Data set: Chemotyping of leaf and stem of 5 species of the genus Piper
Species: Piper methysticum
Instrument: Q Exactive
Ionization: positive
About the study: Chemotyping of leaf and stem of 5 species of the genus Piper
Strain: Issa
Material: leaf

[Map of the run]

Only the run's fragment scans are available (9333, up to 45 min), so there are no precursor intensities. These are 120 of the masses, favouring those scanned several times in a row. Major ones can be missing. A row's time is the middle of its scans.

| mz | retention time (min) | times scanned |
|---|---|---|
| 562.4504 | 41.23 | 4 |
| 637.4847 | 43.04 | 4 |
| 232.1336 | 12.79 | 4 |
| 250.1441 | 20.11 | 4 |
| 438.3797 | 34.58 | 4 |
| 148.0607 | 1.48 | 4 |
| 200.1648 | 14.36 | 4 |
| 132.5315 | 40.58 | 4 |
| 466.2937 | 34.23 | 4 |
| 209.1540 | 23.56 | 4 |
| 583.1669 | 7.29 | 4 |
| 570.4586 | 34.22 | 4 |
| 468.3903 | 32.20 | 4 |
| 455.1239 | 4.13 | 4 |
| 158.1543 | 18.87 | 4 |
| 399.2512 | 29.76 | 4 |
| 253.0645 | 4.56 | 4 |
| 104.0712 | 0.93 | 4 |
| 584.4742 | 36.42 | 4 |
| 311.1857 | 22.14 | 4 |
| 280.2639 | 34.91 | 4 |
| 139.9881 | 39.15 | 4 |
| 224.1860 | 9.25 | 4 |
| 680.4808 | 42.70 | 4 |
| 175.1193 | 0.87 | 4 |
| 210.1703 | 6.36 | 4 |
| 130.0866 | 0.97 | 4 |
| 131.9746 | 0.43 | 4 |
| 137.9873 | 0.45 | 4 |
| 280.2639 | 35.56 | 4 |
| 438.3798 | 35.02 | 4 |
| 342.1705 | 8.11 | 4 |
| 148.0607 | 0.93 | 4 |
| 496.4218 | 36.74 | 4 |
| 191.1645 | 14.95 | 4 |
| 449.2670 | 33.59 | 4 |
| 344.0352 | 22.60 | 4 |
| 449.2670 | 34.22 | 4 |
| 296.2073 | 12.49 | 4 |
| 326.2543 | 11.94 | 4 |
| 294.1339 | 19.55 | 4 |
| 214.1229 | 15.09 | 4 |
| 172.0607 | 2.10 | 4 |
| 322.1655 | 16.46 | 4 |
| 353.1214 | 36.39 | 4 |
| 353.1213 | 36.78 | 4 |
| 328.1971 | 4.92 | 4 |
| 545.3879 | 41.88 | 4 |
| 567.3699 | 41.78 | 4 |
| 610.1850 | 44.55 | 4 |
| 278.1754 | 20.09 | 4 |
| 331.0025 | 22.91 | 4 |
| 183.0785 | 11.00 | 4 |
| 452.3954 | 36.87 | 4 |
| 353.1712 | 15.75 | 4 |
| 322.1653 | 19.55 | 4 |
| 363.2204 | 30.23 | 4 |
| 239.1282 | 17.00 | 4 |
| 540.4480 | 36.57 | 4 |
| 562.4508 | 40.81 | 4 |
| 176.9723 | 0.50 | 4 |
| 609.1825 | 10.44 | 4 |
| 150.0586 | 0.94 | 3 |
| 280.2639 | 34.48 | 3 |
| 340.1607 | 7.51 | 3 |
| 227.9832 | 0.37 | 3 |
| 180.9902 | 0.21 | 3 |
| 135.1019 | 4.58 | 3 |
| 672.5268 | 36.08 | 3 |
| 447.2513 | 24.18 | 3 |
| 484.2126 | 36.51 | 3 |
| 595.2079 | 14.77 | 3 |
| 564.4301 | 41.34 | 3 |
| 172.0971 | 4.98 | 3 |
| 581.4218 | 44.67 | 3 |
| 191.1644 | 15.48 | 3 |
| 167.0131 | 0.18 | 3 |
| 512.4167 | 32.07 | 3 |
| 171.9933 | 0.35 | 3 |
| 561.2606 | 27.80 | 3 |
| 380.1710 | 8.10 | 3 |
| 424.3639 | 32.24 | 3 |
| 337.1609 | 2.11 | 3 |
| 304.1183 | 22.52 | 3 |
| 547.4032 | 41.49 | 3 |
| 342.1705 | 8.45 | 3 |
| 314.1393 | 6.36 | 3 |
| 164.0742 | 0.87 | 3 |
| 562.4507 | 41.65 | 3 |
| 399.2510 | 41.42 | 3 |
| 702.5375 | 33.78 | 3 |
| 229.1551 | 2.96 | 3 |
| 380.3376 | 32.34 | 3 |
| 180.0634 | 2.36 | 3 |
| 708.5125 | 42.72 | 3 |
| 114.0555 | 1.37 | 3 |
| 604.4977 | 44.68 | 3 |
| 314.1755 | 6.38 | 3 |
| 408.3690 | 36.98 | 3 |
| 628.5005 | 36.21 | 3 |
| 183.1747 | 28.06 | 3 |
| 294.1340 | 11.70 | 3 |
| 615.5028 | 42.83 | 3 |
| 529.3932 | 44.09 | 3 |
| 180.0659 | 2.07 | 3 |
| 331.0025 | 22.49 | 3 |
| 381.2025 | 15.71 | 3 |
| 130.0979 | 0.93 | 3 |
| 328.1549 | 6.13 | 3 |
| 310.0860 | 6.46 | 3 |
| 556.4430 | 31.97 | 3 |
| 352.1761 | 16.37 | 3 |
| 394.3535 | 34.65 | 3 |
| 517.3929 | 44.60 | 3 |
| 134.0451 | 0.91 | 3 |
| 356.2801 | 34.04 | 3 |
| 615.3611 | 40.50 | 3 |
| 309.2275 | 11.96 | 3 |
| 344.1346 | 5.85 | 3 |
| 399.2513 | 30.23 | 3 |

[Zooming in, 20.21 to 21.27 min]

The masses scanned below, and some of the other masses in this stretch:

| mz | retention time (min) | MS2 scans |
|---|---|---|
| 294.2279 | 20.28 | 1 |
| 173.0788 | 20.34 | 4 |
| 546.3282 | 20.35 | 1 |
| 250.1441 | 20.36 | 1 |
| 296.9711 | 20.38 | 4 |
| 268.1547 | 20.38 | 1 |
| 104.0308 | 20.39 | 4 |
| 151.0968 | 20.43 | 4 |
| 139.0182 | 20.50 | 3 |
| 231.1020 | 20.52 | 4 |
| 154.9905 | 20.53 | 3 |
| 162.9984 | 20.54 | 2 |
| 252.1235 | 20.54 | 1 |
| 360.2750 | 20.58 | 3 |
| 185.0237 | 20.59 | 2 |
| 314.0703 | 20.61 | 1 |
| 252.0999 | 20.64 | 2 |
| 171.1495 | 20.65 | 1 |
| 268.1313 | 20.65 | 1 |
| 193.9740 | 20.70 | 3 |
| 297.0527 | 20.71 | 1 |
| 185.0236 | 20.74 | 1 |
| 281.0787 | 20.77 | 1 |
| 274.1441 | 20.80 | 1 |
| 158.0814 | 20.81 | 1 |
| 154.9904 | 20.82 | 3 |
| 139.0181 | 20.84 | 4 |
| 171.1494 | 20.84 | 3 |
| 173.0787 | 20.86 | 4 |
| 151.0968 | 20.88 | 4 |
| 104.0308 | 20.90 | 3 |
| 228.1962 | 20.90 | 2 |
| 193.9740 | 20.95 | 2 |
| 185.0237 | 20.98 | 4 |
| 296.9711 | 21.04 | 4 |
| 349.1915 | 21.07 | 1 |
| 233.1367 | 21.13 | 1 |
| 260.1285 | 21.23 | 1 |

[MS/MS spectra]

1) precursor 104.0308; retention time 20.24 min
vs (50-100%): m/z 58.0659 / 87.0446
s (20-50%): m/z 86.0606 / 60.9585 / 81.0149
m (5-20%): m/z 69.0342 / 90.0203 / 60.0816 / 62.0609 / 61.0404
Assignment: Formula: undetermined. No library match.

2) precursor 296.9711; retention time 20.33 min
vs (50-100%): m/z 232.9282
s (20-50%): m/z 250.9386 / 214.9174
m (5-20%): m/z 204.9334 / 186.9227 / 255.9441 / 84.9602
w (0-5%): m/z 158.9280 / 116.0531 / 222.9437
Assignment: Likely inorganic or metal-containing ion. Confidence 0.80.

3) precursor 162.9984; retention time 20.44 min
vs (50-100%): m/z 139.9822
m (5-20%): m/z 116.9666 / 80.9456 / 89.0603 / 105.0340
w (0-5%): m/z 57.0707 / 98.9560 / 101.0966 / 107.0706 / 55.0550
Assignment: Likely inorganic or metal-containing ion. Confidence 0.80.

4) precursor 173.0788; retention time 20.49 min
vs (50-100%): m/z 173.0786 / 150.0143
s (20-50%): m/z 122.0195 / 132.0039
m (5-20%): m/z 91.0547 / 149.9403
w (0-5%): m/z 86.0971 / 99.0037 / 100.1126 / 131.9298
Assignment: Composition C6H14NaO4+; not identified further. Another ion of the same compound would help confirm this. Much of the strong signal is not assigned to this ion.

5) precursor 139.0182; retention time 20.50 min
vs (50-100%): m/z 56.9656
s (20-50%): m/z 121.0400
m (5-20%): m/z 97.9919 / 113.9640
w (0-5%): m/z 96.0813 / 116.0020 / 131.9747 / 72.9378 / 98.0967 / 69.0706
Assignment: Likely calcium adduct ion: CaC4H7N2O+. Confidence 0.92.

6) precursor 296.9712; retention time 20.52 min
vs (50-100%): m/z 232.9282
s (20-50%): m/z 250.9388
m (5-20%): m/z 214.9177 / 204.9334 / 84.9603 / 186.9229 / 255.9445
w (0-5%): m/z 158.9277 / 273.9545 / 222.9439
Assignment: Likely inorganic or metal-containing ion. Confidence 0.80.

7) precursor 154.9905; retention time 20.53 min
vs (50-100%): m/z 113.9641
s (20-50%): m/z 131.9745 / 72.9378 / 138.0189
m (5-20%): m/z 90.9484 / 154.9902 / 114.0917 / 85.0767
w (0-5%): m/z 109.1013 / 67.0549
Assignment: Likely iron adduct ion: FeC4H7N2O+. Confidence 0.96.

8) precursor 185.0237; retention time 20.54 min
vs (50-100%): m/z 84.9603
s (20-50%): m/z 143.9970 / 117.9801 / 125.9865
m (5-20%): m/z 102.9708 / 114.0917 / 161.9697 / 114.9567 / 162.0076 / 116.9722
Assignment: Likely inorganic or metal-containing ion. Confidence 0.80.

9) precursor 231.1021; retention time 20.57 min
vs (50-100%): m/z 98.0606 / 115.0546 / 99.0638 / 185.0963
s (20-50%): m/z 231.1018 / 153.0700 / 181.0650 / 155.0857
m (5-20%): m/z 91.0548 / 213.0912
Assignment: Losses from the precursor: H2O to 213.0912, CH2O2 to 185.0963. Ion C14H15O3+, likely [M+H]+ of C14H14O3; structure open. Confidence 0.75. Class: Kavalactones.
Chance of each structure: Kawain, COC1=CC(=O)OC(C=Cc2ccccc2)C1 as [M+H]+: 0.24; COC1=CC(=O)OC(CCc2ccccc2)C1O as [M+H-H2O]+: 0.06; C=C1C=C(OC)C(=O)C(Cc2ccccc2)O1 as [M+H]+ (in silico): 0.04; C=C1OC(=O)C=C(OC)C1Cc1ccccc1 as [M+H]+ (in silico): 0.03; something else: 0.63

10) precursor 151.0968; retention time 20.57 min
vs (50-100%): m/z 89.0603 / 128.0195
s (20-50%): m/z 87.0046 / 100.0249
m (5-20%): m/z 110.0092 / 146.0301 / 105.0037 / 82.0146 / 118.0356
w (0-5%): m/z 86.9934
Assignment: Likely Triethylene glycol, OCCOCCOCCO (C6H14O4, [M+H]+). Much of the strong signal is not assigned to this ion.

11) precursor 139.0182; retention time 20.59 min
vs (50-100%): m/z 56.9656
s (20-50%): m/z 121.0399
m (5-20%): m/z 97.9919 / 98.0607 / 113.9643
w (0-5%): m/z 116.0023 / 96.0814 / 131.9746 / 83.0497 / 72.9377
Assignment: Likely calcium adduct ion: CaC4H7N2O+. Confidence 0.92.

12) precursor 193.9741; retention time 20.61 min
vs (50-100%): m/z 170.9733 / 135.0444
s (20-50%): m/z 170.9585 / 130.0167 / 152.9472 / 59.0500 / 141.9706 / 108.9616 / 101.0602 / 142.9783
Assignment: Formula: undetermined. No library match.

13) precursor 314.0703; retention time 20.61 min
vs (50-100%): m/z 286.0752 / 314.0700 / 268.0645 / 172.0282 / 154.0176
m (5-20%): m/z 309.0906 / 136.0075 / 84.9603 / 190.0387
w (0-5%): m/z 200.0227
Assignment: Losses from the precursor: CO to 286.0752, CH2O2 to 268.0645. Formula: undetermined. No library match.

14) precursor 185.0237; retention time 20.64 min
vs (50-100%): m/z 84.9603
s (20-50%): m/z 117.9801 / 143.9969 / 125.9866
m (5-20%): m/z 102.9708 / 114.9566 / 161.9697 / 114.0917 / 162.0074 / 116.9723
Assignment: Likely inorganic or metal-containing ion. Confidence 0.80.

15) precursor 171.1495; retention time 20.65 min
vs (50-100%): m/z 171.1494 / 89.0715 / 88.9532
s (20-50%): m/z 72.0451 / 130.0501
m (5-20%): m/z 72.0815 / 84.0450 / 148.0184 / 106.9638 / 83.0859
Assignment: Tentatively 3-Cyclohexyl-1,1-dimethylurea, CN(C)C(=O)NC1CCCCC1 (C9H18N2O, [M+H]+). Confidence 0.51.
Chance of each structure for C9H18N2O [M+H]+: 3-Cyclohexyl-1,1-dimethylurea, CN(C)C(=O)NC1CCCCC1: 0.51; something else: 0.49

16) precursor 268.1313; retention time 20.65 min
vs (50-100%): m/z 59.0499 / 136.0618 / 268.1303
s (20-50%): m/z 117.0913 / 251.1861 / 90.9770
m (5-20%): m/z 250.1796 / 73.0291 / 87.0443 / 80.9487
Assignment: Small ions: 136.0618 C5H6N5+, 117.0913 C6H13O2+, 87.0443 C4H7O2+. Possible markers: 136.0618 (protonated adenine). Formula: undetermined. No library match.

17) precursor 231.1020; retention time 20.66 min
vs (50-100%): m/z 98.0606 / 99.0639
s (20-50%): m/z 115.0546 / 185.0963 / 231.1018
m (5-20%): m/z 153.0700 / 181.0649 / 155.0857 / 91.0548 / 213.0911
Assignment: Losses from the precursor: CH2O2 to 185.0963. Ion C14H15O3+, likely [M+H]+ of C14H14O3; structure open. Much of the strong signal is not assigned to this ion.

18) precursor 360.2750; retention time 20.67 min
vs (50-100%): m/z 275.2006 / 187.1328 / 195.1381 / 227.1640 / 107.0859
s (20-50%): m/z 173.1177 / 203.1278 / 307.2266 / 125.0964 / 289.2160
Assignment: Ion C19H38NO5+, likely [M+NH4]+ of C19H34O5; structure open. Confidence 0.96.

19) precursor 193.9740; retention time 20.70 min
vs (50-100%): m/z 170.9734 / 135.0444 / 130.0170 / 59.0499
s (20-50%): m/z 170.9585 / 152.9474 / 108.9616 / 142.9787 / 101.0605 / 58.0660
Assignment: Formula: undetermined. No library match.

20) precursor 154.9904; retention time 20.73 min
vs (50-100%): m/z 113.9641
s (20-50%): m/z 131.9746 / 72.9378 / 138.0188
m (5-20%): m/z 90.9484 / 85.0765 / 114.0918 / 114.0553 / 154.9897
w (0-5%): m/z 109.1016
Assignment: Likely iron adduct ion: FeC4H7N2O+. Confidence 0.96.

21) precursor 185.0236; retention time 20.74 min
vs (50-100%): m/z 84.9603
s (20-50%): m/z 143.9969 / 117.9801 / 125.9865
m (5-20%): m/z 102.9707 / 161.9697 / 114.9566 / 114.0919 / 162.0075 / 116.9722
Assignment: Likely inorganic or metal-containing ion. Confidence 0.80.

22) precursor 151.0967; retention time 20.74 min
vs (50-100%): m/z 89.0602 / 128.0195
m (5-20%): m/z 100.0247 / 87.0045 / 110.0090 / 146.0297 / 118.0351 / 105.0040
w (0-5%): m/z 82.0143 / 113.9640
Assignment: Likely Triethylene glycol, OCCOCCOCCO (C6H14O4, [M+H]+). Confidence 0.80. Class: Organooxygen compounds.
Chance of each structure for C6H14O4 [M+H]+: Triethylene glycol, OCCOCCOCCO: 0.80; something else: 0.20

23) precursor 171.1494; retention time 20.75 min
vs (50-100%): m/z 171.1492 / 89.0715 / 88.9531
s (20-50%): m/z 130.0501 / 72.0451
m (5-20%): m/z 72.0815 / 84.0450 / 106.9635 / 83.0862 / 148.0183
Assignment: Tentatively 3-Cyclohexyl-1,1-dimethylurea, CN(C)C(=O)NC1CCCCC1 (C9H18N2O, [M+H]+). Confidence 0.51.
Chance of each structure for C9H18N2O [M+H]+: 3-Cyclohexyl-1,1-dimethylurea, CN(C)C(=O)NC1CCCCC1: 0.51; something else: 0.49

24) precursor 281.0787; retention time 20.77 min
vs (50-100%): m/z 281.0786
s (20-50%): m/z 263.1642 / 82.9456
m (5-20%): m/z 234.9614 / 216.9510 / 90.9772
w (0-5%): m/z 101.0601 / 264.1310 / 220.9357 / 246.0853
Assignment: Composition C15H14NaO4+; not identified further. Another ion of the same compound would help confirm this.

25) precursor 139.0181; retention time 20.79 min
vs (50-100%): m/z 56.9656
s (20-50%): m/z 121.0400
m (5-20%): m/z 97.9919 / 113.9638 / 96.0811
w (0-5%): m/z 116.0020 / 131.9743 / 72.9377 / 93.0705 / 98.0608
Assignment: Likely calcium adduct ion: CaC4H7N2O+. Confidence 0.92.

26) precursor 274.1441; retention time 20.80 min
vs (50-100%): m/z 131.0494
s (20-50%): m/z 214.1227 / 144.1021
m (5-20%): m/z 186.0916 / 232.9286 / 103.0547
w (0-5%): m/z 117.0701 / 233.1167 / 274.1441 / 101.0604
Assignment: Composition C16H20NO3+; not identified further. Confidence 1.00.

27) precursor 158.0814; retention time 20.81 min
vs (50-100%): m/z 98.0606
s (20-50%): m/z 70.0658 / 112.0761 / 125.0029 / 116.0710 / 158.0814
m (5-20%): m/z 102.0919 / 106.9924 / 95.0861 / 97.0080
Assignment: Composition C7H12NO3+; not identified further. Confidence 1.00.
Chance of each structure for C7H11NO3 [M+H]+: N-acetylproline, CC(=O)N1CCCC1C(=O)O: 0.16; 1-acetylpyrrolidine-3-carboxylic acid, CC(=O)N1CCC(C(=O)O)C1: 0.05; something else: 0.79

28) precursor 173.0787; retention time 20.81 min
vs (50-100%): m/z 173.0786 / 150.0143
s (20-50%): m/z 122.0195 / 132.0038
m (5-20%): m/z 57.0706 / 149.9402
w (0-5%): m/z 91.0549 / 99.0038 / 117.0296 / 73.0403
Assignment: Composition C6H14NaO4+; not identified further. Another ion of the same compound would help confirm this. Much of the strong signal is not assigned to this ion.

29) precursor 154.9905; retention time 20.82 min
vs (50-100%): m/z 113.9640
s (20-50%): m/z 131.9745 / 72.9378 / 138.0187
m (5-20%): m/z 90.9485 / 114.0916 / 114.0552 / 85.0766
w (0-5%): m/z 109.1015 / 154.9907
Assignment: Likely iron adduct ion: FeC4H7N2O+. Confidence 0.96.

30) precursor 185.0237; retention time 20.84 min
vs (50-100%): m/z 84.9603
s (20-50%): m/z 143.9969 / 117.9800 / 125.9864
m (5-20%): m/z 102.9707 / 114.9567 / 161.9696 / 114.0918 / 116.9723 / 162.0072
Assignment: Likely inorganic or metal-containing ion. Confidence 0.80.

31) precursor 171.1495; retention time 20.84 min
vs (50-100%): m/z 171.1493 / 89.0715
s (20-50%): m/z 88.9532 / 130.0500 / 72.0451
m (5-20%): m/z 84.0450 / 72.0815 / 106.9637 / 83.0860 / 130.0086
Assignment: Tentatively 3-Cyclohexyl-1,1-dimethylurea, CN(C)C(=O)NC1CCCCC1 (C9H18N2O, [M+H]+). Confidence 0.54.
Chance of each structure for C9H18N2O [M+H]+: 3-Cyclohexyl-1,1-dimethylurea, CN(C)C(=O)NC1CCCCC1: 0.54; something else: 0.46

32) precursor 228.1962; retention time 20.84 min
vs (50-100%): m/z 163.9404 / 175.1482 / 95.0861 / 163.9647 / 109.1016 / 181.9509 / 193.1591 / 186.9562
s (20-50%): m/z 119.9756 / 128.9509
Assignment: Losses from the precursor: H2O + NH3 to 193.1591. Composition C13H26NO2+; not identified further. Confidence 1.00.

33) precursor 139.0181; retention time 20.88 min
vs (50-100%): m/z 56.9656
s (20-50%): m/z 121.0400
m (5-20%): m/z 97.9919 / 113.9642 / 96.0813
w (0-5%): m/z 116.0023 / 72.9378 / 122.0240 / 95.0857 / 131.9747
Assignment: Likely calcium adduct ion: CaC4H7N2O+. Confidence 0.92.

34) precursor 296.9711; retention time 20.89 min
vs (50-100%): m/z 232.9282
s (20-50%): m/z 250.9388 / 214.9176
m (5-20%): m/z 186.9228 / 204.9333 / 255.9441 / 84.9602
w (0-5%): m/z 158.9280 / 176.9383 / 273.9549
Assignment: Likely inorganic or metal-containing ion. Confidence 0.80.

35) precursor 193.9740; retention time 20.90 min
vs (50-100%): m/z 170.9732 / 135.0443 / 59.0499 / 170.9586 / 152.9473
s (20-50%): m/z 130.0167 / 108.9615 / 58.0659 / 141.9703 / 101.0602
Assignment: Formula: undetermined. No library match.

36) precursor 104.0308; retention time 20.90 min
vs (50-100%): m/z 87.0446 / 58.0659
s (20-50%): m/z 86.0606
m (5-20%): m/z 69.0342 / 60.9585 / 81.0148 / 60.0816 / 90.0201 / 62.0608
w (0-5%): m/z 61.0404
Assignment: Formula: undetermined. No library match.

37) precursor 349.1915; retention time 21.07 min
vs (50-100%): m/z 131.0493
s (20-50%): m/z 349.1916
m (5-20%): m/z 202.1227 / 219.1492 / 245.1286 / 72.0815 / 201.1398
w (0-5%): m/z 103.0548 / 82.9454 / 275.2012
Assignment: Tentatively O=C(C=Cc1ccccc1)NCCCCNC(=O)C=Cc1ccccc1 (C22H24N2O2, [M+H]+). Confidence 0.62.
Chance of each structure for C22H24N2O2 [M+H]+: O=C(C=Cc1ccccc1)NCCCCNC(=O)C=Cc1ccccc1: 0.62; 2-ethenyl-N-[4-[(2-ethenylbenzoyl)amino]butyl]benzamide, C=Cc1ccccc1C(=O)NCCCCNC(=O)c1ccccc1C=C: 0.03; something else: 0.35

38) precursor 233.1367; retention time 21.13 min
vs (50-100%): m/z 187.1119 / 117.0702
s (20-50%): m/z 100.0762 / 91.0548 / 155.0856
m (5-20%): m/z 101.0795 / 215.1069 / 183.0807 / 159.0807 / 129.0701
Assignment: Possibly a dimer of the ion at 117.0702. Small ions: 129.0701 C10H9+, 117.0702 C9H9+, 100.0762 C5H10NO+, 91.0548 C7H7+. Possible markers: 91.0548 (benzyl or tropylium). Formula: undetermined. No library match.

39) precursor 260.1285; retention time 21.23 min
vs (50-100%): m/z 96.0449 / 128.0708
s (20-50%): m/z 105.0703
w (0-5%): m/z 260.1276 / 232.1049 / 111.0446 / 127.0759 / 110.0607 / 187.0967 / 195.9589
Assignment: Composition C15H18NO3+; not identified further. Confidence 0.99.

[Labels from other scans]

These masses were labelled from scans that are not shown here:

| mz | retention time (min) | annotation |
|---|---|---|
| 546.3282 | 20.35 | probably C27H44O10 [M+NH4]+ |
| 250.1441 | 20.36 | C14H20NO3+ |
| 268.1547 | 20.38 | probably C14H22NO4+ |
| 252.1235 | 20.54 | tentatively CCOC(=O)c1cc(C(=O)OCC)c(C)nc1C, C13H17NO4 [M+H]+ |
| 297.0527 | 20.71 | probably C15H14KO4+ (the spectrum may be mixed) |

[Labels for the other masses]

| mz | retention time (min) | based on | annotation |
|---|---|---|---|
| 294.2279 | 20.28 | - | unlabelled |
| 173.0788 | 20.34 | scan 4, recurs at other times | probably C6H14NaO4+ (the spectrum may be mixed) (perhaps background, or a peak's tail) |
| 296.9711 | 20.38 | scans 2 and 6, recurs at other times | probably an inorganic or metal-containing ion (perhaps background, or a peak's tail) |
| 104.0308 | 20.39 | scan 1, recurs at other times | unlabelled (perhaps background, or a peak's tail) |
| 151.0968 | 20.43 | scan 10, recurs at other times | likely Triethylene glycol, C6H14O4 [M+H]+ (the spectrum may be mixed), usually a lab contaminant (perhaps background, or a peak's tail) |
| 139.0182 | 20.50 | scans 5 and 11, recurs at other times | probably a calcium adduct ion (perhaps background, or a peak's tail) |
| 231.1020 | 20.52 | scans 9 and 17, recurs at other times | probably C14H14O3 [M+H]+ (perhaps background, or a peak's tail) |
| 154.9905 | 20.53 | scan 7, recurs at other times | probably an iron adduct ion (perhaps background, or a peak's tail) |
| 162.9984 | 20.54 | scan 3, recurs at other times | probably an inorganic or metal-containing ion (perhaps background, or a peak's tail) |
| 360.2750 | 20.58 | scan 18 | probably C19H34O5 [M+NH4]+ |
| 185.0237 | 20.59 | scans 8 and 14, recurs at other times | probably an inorganic or metal-containing ion (perhaps background, or a peak's tail) |
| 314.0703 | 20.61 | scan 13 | unlabelled |
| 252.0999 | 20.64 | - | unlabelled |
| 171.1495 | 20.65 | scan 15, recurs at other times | tentatively 3-Cyclohexyl-1,1-dimethylurea, C9H18N2O [M+H]+ (perhaps background, or a peak's tail) |
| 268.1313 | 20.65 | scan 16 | unlabelled |
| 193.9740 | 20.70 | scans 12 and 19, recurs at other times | unlabelled (perhaps background, or a peak's tail) |
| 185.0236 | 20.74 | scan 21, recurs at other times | probably an inorganic or metal-containing ion (perhaps background, or a peak's tail) |
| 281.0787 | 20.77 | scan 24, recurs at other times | probably C15H14NaO4+ (perhaps background, or a peak's tail) |
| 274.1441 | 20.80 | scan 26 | C16H20NO3+ |
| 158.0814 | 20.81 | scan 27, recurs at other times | C7H12NO3+ (perhaps background, or a peak's tail) |
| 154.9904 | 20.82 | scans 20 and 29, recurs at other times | probably an iron adduct ion (perhaps background, or a peak's tail) |
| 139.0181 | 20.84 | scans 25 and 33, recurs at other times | probably a calcium adduct ion (perhaps background, or a peak's tail) |
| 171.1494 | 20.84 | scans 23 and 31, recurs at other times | tentatively 3-Cyclohexyl-1,1-dimethylurea, C9H18N2O [M+H]+ (perhaps background, or a peak's tail) |
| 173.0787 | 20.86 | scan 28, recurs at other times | probably C6H14NaO4+ (the spectrum may be mixed) (perhaps background, or a peak's tail) |
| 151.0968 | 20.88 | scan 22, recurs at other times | likely Triethylene glycol, C6H14O4 [M+H]+, usually a lab contaminant (perhaps background, or a peak's tail) |
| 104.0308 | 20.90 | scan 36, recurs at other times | unlabelled (perhaps background, or a peak's tail) |
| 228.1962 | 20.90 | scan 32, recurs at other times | C13H26NO2+ (perhaps background, or a peak's tail) |
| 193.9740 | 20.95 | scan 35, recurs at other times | unlabelled (perhaps background, or a peak's tail) |
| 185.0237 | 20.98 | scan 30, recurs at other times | probably an inorganic or metal-containing ion (perhaps background, or a peak's tail) |
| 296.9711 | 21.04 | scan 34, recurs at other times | probably an inorganic or metal-containing ion (perhaps background, or a peak's tail) |
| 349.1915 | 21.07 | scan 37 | tentatively O=C(C=Cc1ccccc1)NCCCCNC(=O)C=Cc1ccccc1, C22H24N2O2 [M+H]+ |
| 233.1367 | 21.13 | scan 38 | unlabelled |
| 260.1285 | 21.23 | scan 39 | C15H18NO3+ |